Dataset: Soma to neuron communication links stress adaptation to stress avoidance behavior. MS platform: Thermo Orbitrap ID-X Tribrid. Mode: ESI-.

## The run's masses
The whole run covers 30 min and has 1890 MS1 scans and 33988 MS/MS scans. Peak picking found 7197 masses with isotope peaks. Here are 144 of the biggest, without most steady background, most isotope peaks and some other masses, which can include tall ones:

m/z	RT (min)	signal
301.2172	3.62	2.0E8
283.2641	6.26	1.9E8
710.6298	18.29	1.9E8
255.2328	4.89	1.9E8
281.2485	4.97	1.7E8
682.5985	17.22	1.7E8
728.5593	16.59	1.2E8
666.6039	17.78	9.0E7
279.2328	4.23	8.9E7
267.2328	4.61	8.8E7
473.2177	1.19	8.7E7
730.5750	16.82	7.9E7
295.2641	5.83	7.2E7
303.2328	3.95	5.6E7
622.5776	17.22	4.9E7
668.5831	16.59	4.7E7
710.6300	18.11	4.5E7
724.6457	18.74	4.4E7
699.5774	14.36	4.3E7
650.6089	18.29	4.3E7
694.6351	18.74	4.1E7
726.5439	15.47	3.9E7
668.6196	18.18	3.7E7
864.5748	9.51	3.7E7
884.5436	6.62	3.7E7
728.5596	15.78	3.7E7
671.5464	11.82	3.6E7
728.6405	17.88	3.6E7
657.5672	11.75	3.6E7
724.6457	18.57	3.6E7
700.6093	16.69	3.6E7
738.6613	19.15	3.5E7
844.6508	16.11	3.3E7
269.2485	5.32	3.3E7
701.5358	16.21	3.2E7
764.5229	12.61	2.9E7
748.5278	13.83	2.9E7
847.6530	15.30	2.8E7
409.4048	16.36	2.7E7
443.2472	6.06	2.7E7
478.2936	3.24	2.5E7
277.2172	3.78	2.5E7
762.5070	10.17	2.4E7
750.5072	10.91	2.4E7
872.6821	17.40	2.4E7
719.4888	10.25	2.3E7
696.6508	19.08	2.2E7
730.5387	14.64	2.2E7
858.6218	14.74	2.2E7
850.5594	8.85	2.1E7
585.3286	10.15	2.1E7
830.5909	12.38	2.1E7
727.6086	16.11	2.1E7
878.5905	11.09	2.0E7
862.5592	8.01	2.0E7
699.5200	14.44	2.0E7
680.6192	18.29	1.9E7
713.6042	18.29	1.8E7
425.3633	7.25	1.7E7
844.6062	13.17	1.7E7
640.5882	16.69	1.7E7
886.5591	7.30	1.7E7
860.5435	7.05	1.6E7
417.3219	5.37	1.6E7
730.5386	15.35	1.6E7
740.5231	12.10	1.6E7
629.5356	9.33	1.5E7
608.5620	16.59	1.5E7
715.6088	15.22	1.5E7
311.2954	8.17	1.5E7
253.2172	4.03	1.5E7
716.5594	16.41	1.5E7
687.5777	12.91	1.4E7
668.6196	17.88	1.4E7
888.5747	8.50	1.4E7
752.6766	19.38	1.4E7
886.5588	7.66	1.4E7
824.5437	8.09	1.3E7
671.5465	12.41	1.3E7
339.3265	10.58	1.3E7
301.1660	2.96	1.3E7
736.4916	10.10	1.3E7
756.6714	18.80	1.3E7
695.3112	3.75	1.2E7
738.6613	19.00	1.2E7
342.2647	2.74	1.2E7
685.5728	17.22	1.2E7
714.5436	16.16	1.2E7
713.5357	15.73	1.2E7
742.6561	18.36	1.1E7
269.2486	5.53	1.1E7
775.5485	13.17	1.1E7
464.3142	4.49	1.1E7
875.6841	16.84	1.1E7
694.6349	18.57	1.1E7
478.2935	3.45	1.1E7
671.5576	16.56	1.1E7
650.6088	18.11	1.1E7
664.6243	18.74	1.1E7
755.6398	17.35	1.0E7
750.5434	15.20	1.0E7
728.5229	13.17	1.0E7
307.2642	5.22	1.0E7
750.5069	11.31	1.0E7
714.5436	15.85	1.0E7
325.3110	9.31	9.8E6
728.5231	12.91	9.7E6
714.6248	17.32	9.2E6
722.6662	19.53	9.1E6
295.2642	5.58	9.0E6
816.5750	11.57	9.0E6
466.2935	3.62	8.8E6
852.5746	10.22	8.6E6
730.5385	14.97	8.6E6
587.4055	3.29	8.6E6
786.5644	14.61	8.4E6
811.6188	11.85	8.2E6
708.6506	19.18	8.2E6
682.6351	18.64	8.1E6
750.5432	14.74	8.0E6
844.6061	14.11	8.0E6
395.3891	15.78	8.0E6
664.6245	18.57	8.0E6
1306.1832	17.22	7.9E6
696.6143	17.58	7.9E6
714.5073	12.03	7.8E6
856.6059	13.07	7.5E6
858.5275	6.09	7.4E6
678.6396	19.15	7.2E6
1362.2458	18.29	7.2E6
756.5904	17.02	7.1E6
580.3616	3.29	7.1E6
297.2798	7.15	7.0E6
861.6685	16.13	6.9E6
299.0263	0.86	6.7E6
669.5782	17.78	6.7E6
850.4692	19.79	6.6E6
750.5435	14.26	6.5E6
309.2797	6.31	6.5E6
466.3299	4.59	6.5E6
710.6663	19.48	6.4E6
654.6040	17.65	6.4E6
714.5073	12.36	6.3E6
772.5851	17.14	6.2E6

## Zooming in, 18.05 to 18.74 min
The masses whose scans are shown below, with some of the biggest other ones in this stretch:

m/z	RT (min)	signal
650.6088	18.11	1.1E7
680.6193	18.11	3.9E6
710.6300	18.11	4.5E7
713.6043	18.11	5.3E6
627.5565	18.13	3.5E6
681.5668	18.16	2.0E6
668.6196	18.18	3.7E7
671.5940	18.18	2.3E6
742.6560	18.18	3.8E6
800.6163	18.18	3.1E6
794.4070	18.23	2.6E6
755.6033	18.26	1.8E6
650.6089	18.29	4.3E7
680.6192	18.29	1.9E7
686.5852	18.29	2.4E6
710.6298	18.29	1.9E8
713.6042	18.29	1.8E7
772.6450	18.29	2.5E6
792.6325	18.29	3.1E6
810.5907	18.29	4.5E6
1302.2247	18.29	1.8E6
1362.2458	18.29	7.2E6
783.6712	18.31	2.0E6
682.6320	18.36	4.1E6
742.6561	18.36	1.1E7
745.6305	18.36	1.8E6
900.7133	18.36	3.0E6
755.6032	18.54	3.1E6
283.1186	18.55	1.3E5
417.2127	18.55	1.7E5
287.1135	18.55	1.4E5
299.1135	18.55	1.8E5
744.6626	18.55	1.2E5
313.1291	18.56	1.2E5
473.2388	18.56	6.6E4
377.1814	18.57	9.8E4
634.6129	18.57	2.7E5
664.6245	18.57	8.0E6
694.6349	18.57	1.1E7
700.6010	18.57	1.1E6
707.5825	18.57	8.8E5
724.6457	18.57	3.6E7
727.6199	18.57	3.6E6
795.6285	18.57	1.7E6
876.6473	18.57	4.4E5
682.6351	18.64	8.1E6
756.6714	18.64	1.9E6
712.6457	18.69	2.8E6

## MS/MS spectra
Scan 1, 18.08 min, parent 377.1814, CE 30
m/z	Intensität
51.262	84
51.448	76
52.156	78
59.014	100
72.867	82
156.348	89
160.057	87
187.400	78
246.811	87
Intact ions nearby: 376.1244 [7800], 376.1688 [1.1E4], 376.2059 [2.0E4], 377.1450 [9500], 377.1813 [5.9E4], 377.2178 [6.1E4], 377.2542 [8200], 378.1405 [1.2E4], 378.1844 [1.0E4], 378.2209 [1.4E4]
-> Ion formula probably C17H29O9-. Some main peaks are unassigned, so the spectrum may be mixed. The spectrum may be mixed.

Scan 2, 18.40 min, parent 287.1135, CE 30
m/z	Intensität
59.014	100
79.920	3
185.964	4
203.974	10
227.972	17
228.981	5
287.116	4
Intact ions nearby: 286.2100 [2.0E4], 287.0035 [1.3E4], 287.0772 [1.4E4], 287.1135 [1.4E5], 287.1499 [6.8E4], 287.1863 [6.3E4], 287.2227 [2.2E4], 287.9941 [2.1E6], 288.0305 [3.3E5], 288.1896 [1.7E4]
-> Ion formula C13H19O7-; adduct and structure open. Possibly formed in the source.
Peaks:
- m/z 287.116 C13H19O7- precursor
- m/z 59.014 C2H3O2-

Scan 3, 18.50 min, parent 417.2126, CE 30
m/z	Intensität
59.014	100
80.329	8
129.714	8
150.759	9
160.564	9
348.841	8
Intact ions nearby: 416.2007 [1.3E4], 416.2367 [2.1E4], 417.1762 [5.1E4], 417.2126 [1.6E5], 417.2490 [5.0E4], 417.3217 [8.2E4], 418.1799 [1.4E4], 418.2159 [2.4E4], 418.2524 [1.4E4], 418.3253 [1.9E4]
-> Ion formula C20H33O9-; adduct and structure open. This scan alone may not settle the call. The spectrum may be mixed.
Peaks:
- m/z 59.014 C2H3O2-

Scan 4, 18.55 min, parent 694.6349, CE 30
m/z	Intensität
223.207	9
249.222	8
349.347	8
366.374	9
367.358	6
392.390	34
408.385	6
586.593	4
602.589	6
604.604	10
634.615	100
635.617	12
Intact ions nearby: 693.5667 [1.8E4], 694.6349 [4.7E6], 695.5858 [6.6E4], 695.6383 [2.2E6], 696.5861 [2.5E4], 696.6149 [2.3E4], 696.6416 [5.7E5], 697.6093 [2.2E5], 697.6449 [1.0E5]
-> Tentative: Cer 41:1;O2 (C41H81NO3, [M+CH3COO]-).
Peaks:
- m/z 634.615 C41H80NO3-
- m/z 604.604 C40H78NO2-
- m/z 586.593 C40H76NO-
- m/z 392.390 C26H50NO-
- m/z 367.358 C24H47O2-
- m/z 366.374 C24H48NO-
- m/z 249.222 C17H29O-
- m/z 223.207 C15H27O-

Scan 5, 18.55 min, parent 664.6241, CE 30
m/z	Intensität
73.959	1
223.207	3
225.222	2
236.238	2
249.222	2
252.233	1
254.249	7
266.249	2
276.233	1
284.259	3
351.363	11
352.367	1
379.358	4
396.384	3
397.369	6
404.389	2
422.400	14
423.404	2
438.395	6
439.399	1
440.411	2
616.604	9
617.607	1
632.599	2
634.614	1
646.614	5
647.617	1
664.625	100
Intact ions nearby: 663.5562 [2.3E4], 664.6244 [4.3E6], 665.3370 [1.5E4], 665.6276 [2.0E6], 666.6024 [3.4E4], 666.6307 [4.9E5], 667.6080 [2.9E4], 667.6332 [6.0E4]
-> Ion formula C42H82NO4-; adduct and structure open.
Peaks:
- m/z 664.625 C42H82NO4- precursor
- m/z 646.614 C42H80NO3-
- m/z 634.614 C41H80NO3-
- m/z 632.599 C41H78NO3-
- m/z 616.604 C41H78NO2-
- m/z 440.411 C27H54NO3-
- m/z 438.395 C27H52NO3-
- m/z 422.400 C27H52NO2-
- m/z 404.389 C27H50NO-
- m/z 397.369 C25H49O3-
- m/z 396.384 C25H50NO2-
- m/z 379.358 C25H47O2-
- m/z 351.363 C24H47O-
- m/z 284.259 C17H34NO2-
- m/z 276.233 C18H30NO-
- m/z 266.249 C17H32NO-
- m/z 254.249 C16H32NO-
- m/z 252.233 C16H30NO-
- m/z 249.222 C17H29O-
- m/z 236.238 C16H30N-
- m/z 225.222 C15H29O-
- m/z 223.207 C15H27O-

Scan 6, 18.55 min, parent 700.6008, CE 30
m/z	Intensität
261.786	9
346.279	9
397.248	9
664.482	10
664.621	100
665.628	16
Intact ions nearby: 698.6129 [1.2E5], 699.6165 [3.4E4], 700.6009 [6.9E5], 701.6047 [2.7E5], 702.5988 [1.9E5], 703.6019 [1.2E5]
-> Elutes with scan 5, and together they fit one molecule, C42H83NO4, as [M-H]- there and [M+Cl]- here. So this ion is probably C42H83ClNO4-.

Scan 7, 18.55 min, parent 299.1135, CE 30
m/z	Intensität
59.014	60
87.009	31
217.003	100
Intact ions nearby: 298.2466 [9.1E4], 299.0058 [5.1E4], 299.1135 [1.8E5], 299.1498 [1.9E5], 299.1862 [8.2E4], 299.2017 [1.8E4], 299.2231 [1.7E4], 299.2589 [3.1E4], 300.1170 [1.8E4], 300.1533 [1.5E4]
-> Ion formula probably C14H19O7-. This scan alone may not settle the call. The spectrum may be mixed.

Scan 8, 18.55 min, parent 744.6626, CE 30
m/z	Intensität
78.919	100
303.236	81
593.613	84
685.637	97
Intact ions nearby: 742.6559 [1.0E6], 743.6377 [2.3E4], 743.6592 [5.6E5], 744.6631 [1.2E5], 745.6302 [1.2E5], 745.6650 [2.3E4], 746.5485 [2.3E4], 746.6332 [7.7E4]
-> Ion formula probably C44H88NO7-. What was isolated is the M+2 isotope of that ion.

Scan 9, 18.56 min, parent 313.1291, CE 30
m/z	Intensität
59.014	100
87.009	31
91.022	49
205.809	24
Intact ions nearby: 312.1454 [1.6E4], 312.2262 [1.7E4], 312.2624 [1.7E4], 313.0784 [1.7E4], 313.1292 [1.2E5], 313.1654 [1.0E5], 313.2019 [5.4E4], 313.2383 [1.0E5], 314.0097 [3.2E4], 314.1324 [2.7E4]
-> Ion formula probably C15H21O7-. This ion alone may not settle the call. The spectrum may be mixed.
Peaks:
- m/z 87.009 C3H3O3-
- m/z 59.014 C2H3O2-

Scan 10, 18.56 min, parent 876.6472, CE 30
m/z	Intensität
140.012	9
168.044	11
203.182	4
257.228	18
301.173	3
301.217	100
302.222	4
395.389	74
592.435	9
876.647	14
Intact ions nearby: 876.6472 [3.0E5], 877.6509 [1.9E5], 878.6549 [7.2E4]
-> Level 3: PE 20:5_26:0 | C51H92NO8P | [M-H]-.
Peaks:
- m/z 876.647 C51H91NO8P- precursor
- m/z 592.435 C31H63NO7P-
- m/z 395.389 C26H51O2-
- m/z 301.217 C20H29O2-
- m/z 257.228 C19H29-
- m/z 168.044 C4H11NO4P-
- m/z 140.012 C2H7NO4P-

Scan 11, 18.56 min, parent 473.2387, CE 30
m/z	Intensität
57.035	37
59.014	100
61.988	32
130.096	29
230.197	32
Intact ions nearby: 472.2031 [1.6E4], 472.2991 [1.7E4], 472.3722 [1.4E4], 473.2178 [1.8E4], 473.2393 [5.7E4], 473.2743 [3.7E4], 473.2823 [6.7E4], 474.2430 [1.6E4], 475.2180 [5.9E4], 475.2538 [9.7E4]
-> Ion formula probably C23H37O10-. This ion alone may not settle the call. The spectrum may be mixed.
Peaks:
- m/z 59.014 C2H3O2-
- m/z 57.035 C3H5O-

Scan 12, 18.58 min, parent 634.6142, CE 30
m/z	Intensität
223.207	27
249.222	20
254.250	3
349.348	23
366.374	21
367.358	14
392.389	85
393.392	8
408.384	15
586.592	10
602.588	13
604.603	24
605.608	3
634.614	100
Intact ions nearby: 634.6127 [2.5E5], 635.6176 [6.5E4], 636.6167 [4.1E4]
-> Elutes with scan 4, and together they fit one molecule, C41H81NO3, as [M+CH3COO]- there and [M-H]- here. The ion is then C41H80NO3-.
Peaks:
- m/z 634.614 C41H80NO3- precursor
- m/z 604.603 C40H78NO2-
- m/z 602.588 C40H76NO2-
- m/z 586.592 C40H76NO-
- m/z 408.384 C26H50NO2-
- m/z 392.389 C26H50NO-
- m/z 367.358 C24H47O2-
- m/z 366.374 C24H48NO-
- m/z 349.348 C24H45O-
- m/z 249.222 C17H29O-
- m/z 223.207 C15H27O-

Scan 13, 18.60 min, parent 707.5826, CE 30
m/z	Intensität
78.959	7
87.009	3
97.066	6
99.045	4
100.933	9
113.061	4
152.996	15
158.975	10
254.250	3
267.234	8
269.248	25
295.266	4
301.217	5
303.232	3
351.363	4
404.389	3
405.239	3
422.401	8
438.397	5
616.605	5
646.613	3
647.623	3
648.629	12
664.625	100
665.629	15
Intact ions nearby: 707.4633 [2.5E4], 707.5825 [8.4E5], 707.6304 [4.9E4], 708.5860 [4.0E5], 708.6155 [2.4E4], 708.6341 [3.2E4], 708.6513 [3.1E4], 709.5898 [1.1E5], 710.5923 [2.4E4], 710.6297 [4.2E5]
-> Ion formula probably C43H79O7-. Some main peaks are unassigned, so the spectrum may be mixed.

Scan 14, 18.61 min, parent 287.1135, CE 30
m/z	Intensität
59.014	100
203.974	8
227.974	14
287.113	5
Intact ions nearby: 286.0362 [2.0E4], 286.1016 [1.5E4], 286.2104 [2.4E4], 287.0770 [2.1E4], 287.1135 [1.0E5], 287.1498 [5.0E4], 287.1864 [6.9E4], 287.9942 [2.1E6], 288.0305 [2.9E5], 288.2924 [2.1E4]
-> Ion formula probably C13H19O7-. The spectrum may be mixed.
Peaks:
- m/z 287.113 C13H19O7- precursor
- m/z 59.014 C2H3O2-

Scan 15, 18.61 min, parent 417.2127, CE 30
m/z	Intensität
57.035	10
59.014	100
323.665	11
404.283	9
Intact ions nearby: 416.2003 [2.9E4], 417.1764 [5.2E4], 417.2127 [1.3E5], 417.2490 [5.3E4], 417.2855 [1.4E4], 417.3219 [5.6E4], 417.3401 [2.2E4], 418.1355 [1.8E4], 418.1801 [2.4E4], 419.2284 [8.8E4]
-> Ion formula probably C20H33O9-. The spectrum may be mixed.
Peaks:
- m/z 59.014 C2H3O2-
- m/z 57.035 C3H5O-

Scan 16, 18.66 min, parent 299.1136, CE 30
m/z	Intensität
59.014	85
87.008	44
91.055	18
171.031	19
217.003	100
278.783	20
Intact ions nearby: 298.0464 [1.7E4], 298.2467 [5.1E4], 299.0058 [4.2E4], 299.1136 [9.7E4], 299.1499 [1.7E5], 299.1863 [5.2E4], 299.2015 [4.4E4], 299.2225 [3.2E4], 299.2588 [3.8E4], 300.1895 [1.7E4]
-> Ion formula probably C14H19O7-. This scan alone may not settle the call. The spectrum may be mixed.
Peaks:
- m/z 171.031 C7H7O5-
- m/z 91.055 C7H7-
- m/z 87.008 C3H3O3-
- m/z 59.014 C2H3O2-

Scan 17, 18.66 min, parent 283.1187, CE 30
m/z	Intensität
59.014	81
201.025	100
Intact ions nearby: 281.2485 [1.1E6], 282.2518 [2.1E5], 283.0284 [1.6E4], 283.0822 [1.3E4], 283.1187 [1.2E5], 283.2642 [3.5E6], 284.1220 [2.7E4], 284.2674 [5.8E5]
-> Ion formula probably C14H19O6-. This ion alone may not settle the call. The spectrum may be mixed.

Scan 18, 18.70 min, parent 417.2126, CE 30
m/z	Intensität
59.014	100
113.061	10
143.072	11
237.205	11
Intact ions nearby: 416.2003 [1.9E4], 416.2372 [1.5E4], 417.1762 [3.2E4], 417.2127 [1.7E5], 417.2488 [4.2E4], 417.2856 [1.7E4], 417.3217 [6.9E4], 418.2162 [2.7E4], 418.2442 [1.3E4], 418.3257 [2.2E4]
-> Ion formula C20H33O9-; adduct and structure open.
Peaks:
- m/z 143.072 C7H11O3-
- m/z 113.061 C6H9O2-
- m/z 59.014 C2H3O2-

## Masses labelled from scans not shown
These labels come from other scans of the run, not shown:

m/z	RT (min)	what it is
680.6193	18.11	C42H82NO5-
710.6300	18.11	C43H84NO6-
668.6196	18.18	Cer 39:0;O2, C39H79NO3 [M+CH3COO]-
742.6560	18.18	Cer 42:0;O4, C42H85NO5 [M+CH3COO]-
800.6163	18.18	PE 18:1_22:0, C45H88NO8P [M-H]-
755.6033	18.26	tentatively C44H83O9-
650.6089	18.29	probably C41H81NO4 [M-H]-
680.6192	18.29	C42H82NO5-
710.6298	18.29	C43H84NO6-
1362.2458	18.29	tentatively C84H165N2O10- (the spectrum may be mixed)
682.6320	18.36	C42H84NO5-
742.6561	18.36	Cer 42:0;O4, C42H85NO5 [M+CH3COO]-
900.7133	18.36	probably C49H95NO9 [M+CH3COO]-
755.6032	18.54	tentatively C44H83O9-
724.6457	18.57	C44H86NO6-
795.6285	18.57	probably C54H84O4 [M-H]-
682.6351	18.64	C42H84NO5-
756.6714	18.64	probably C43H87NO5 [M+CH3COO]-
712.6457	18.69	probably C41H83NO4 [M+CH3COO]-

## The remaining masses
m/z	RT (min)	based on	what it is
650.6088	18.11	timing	probably [M-H]- of the molecule that gives 710.6300 (C41H81NO4)
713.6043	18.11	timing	probably [M+NO3]- of the molecule that gives 710.6300 (C41H81NO4)
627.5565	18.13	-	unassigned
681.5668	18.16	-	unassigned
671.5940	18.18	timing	probably [M+NO3]- of the molecule that gives 668.6196 (Cer 39:0;O2)
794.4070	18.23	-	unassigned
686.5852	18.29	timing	probably [M+Cl]- of the molecule that gives 650.6089 (C41H81NO4)
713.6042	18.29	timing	probably [M+NO3]- of the molecule that gives 650.6089 (C41H81NO4)
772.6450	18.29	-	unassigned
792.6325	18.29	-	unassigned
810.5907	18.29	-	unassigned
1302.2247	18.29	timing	probably [2M-H]- of the molecule that gives 650.6089 (C41H81NO4)
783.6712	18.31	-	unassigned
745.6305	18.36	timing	probably [M+NO3]- of the molecule that gives 742.6561 (Cer 42:0;O4)
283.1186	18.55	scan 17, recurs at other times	tentatively C14H19O6- (the spectrum may be mixed) (perhaps background, or a peak's tail)
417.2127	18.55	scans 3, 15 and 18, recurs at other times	probably C20H33O9- (the spectrum may be mixed) (perhaps background, or a peak's tail)
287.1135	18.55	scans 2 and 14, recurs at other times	probably C13H19O7- (perhaps background, or a peak's tail)
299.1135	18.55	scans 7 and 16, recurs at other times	tentatively C14H19O7- (the spectrum may be mixed) (perhaps background, or a peak's tail)
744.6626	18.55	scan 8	perhaps an isotope peak of C44H88NO7-
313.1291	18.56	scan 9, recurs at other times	tentatively C15H21O7- (the spectrum may be mixed) (perhaps background, or a peak's tail)
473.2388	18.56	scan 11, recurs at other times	tentatively C23H37O10- (the spectrum may be mixed) (perhaps background, or a peak's tail)
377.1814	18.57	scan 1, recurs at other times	tentatively C17H29O9- (the spectrum may be mixed) (perhaps background, or a peak's tail)
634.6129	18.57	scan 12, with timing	probably [M-H]- of the molecule that gives 694.6349 (tentatively Cer 41:1;O2 or an isomer)
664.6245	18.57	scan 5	C42H82NO4-, which with 700.6010 and 727.6199 fits [M-H]- of C42H83NO4
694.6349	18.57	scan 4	tentatively Cer 41:1;O2 or an isomer, C41H81NO3 [M+CH3COO]-
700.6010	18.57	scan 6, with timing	probably [M+Cl]- of the molecule that gives 664.6245 (C42H83NO4)
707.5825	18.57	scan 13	tentatively C43H79O7- (the spectrum may be mixed)
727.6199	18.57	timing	probably [M+NO3]- of the molecule that gives 664.6245 (C42H83NO4)
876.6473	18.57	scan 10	PE 20:5_26:0, C51H92NO8P [M-H]-

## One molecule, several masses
- At 18.11 min, 3 masses probably come from one molecule, C41H81NO4: 710.6300 [M+CH3COO]-, 650.6088 [M-H]- and 713.6043 [M+NO3]-.
- At 18.18 min, 2 masses probably come from one molecule, Cer 39:0;O2 (C39H79NO3): 668.6196 [M+CH3COO]- and 671.5940 [M+NO3]-.
- At 18.29 min, 4 masses probably come from one molecule, C41H81NO4: 650.6089 [M-H]-, 686.5852 [M+Cl]-, 713.6042 [M+NO3]- and 1302.2247 [2M-H]-.
- At 18.36 min, 2 masses probably come from one molecule, Cer 42:0;O4 (C42H85NO5): 742.6561 [M+CH3COO]- and 745.6305 [M+NO3]-.
- At 18.57 min, 2 masses probably come from one molecule, tentatively Cer 41:1;O2 or an isomer (C41H81NO3): 694.6349 [M+CH3COO]- and 634.6129 [M-H]-.
- At 18.57 min, 3 masses probably come from one molecule, C42H83NO4: 664.6245 [M-H]-, 700.6010 [M+Cl]- and 727.6199 [M+NO3]-.